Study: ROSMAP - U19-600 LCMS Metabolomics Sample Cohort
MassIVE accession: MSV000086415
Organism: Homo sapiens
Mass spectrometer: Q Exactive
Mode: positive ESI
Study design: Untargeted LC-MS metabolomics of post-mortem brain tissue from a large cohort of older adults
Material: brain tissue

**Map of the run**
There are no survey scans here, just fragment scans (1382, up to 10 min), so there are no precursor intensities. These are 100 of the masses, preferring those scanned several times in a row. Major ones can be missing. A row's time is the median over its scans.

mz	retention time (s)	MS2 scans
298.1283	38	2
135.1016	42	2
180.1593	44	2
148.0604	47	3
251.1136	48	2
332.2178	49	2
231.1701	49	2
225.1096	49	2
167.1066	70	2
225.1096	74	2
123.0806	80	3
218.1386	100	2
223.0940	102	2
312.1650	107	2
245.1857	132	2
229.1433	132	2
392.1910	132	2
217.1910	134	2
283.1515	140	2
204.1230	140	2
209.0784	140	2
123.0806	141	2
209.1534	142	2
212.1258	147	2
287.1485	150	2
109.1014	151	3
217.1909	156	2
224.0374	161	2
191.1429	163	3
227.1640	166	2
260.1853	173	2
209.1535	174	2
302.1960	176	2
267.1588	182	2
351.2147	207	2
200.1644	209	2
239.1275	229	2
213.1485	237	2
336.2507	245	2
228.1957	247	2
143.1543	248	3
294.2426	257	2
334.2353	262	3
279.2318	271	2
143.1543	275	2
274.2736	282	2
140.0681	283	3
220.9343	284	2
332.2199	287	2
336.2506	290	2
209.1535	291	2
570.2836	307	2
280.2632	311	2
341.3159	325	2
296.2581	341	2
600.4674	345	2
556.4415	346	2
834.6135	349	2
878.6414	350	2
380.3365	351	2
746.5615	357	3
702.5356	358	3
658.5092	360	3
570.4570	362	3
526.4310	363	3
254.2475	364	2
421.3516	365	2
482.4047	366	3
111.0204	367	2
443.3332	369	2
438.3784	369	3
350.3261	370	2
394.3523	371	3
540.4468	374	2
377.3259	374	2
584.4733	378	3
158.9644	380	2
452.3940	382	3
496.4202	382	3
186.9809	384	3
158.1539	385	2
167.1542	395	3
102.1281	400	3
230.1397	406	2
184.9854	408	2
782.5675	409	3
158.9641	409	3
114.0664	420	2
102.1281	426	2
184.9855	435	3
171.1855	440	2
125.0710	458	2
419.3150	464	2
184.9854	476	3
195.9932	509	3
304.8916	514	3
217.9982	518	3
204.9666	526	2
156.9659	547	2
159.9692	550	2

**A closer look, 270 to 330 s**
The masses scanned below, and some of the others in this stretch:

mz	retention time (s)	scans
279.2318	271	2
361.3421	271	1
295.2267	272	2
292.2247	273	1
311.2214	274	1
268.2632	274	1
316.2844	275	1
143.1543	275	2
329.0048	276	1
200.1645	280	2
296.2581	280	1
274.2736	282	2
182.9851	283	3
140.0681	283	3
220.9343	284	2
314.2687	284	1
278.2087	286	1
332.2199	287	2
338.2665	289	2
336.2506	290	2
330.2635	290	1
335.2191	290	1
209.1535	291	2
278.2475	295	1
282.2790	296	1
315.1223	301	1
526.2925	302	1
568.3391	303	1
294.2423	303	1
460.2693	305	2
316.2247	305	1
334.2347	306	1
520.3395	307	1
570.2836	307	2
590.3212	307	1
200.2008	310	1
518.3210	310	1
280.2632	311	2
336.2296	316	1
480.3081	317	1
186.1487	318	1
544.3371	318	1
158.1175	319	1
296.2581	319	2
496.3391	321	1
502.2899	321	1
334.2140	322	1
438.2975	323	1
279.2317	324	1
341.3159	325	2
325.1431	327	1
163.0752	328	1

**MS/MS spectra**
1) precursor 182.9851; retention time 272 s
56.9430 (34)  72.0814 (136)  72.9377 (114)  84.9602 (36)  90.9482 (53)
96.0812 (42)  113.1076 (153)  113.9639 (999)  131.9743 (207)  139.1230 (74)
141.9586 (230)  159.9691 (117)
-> Reads as inorganic or metal-containing ion. (p = 0.80)

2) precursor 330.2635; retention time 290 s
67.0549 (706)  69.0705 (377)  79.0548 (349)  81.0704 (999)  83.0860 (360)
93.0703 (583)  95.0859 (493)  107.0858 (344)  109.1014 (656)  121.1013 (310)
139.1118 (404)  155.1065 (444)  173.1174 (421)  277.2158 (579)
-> Likely formula C18H32O4 ([M+NH4]+, ion C18H36NO4+). (p = 0.99)

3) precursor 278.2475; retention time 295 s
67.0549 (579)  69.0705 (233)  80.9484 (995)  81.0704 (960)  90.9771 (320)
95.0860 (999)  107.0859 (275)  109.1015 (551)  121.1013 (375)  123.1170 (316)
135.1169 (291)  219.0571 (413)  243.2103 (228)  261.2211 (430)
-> Ion formula C18H32NO+; adduct and structure open. (p = 0.96)

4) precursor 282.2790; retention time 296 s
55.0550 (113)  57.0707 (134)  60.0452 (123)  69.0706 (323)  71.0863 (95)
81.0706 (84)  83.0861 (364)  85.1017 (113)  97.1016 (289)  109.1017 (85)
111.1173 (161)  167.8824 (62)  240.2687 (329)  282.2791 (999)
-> Ion formula C18H36NO+; adduct and structure open. (p = 1.00).
Ranked candidates:
  N-[(E)-hexadec-2-enyl]acetamide, CCCCCCCCCCCCCC=CCNC(C)=O as [M+H]+, p=0.26
  N-[(2S,3R)-3-hydroxyhexadecan-2-yl]acetamide, CCCCCCCCCCCCCC(O)C(C)NC(C)=O as [M+H-H2O]+, p=0.08
  other, p=0.66

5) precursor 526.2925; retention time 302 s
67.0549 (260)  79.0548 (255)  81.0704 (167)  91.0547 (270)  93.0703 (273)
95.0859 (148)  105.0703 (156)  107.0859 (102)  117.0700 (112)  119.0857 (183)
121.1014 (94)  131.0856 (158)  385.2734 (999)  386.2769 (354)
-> Lipid: LPE 22:6 (C27H44NO7P, [M+H]+). Double-bond position and branching are not determined.

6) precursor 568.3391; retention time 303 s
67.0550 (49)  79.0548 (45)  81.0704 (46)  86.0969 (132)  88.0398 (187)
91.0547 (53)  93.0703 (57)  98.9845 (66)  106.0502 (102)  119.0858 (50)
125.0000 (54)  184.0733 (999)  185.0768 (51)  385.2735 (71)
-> lysophosphatidylcholine; LPC 22:6; C30H50NO7P; [M+H]+.

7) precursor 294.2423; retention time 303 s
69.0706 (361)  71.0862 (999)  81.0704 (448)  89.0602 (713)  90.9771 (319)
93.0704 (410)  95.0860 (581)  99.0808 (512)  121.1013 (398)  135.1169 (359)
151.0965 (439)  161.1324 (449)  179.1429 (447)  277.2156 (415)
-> Ion formula C18H32NO2+; adduct and structure open. (p = 1.00)

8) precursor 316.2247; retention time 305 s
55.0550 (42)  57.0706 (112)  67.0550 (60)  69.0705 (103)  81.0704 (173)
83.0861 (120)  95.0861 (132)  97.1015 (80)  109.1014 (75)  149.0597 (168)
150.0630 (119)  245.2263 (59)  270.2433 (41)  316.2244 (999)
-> Ion formula C18H31NNaO2+; adduct and structure open. Another ion of the same compound would help confirm this. (p = 0.98)

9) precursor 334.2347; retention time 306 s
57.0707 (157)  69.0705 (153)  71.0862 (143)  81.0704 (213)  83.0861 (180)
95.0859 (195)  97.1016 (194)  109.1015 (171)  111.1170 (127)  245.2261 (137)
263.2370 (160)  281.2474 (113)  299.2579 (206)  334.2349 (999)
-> Ion formula C18H33NNaO3+; adduct and structure open. Another ion of the same compound would help confirm this. (p = 0.95)

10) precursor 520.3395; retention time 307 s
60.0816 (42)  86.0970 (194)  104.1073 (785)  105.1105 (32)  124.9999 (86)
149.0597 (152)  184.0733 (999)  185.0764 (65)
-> Level 3: LPC 18:2 | C26H50NO7P | [M+H]+. Double-bond position and branching are not determined.

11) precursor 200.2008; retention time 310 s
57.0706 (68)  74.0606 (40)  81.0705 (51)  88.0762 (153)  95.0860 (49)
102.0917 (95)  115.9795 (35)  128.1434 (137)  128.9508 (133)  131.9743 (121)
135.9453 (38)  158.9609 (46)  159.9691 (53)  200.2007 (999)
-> Likely formula C12H25NO ([M+H]+, ion C12H26NO+). (p = 0.92)

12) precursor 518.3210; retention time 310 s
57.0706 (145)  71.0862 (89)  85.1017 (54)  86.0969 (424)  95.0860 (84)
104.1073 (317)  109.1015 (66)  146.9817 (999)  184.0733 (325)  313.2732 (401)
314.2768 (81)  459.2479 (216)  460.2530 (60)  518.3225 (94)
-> Tentative: LPC 16:0 (C24H50NO7P, [M+Na]+).

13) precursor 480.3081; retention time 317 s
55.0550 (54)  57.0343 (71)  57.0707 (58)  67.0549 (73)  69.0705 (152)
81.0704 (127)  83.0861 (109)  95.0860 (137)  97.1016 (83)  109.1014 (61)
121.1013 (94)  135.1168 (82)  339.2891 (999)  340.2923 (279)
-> Level 3: LPE 18:1 | C23H46NO7P | [M+H]+.

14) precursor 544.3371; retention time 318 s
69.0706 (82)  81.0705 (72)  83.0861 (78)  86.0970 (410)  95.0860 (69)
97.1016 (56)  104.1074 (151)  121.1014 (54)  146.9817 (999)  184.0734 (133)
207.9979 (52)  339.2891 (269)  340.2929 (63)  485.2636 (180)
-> [M+Na]+ of LPC 18:1, C26H52NO7P. (p = 0.91)

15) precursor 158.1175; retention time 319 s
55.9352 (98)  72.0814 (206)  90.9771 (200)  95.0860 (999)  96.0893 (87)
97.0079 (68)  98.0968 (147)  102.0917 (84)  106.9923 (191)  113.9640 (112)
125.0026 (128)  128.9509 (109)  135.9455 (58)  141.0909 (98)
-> Ion formula C8H16NO2+; adduct and structure open. (p = 1.00)

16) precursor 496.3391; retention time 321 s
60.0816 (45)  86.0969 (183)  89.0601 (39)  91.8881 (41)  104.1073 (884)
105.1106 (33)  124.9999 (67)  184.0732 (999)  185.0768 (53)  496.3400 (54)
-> lysophosphatidylcholine; LPC 16:0; C24H50NO7P; [M+H]+. The spectrum gives chain length, not branching or attachment site.

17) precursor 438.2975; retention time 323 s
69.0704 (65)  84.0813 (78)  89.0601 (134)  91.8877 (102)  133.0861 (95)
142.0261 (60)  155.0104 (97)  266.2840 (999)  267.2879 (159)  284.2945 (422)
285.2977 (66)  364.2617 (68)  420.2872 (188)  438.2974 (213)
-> [M+H]+ of C21H44NO6P. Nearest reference: LPE O-16:1; the fit is partial.

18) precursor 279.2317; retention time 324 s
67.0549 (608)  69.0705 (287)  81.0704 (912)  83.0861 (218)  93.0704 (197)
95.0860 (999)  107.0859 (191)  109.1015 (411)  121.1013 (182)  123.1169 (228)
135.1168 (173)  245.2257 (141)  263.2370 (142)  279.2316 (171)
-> Ion formula C18H31O2+; adduct and structure open. (p = 1.00) Class: Fatty Acyls.

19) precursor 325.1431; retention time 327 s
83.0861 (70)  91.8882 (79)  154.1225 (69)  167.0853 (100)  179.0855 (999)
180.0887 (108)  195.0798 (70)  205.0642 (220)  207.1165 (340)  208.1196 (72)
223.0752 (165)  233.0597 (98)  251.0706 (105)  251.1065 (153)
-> Likely formula C20H20O4 ([M+H]+, ion C20H21O4+). (p = 0.92)

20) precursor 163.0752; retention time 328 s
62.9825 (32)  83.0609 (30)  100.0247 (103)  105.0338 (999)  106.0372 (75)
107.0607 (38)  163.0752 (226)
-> Ion formula C10H11O2+; adduct and structure open. May be an in-source fragment. (p = 0.99)

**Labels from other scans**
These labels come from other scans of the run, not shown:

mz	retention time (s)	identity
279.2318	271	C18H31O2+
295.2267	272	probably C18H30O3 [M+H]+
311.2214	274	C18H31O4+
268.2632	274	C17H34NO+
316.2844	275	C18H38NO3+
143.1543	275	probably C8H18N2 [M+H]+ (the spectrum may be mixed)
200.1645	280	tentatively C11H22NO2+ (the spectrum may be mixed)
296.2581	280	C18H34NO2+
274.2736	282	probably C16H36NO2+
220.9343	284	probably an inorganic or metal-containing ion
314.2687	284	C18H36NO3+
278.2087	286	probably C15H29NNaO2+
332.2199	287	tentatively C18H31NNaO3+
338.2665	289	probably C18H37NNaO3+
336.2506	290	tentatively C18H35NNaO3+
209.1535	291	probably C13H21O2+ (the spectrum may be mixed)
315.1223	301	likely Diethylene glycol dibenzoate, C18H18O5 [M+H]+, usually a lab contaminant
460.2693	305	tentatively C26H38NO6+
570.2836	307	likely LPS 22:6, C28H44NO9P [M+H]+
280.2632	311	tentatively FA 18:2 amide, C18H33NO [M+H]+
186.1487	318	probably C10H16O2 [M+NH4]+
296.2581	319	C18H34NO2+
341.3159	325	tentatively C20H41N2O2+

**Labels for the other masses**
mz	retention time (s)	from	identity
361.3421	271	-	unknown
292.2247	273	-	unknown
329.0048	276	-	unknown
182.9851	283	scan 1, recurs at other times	probably an inorganic or metal-containing ion (perhaps background, or a peak's tail)
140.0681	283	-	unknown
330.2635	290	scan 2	probably C18H32O4 [M+NH4]+
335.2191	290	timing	probably [M+Na]+ of the molecule that gives 330.2635 (C18H32O4)
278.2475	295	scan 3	C18H32NO+
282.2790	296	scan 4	C18H36NO+
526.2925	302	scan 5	LPE 22:6, C27H44NO7P [M+H]+
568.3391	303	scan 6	LPC 22:6, C30H50NO7P [M+H]+
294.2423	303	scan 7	C18H32NO2+
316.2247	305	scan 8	probably C18H31NNaO2+
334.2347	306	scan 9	probably C18H33NNaO3+
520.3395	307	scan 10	LPC 18:2, C26H50NO7P [M+H]+
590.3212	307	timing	probably [M+Na]+ of the molecule that gives 568.3391 (LPC 22:6)
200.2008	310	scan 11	probably C12H25NO [M+H]+
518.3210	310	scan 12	tentatively LPC 16:0 or an isomer, C24H50NO7P [M+Na]+
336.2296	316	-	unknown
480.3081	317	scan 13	LPE 18:1, C23H46NO7P [M+H]+
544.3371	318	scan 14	LPC 18:1, C26H52NO7P [M+Na]+
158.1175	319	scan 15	C8H16NO2+
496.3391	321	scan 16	LPC 16:0, C24H50NO7P [M+H]+
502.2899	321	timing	probably [M+Na]+ of the molecule that gives 480.3081 (LPE 18:1)
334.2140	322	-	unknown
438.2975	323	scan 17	tentatively LPE O-16:1 or an isomer, C21H44NO6P [M+H]+
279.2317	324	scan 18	C18H31O2+
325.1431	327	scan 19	probably C20H20O4 [M+H]+
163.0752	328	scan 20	C10H11O2+

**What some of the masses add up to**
- At 290 s, 2 masses probably come from one molecule, C18H32O4: 330.2635 [M+NH4]+ and 335.2191 [M+Na]+.
- At 303 s, 2 masses probably come from one molecule, LPC 22:6 (C30H50NO7P): 568.3391 [M+H]+ and 590.3212 [M+Na]+.
- At 317 s, 2 masses probably come from one molecule, LPE 18:1 (C23H46NO7P): 480.3081 [M+H]+ and 502.2899 [M+Na]+.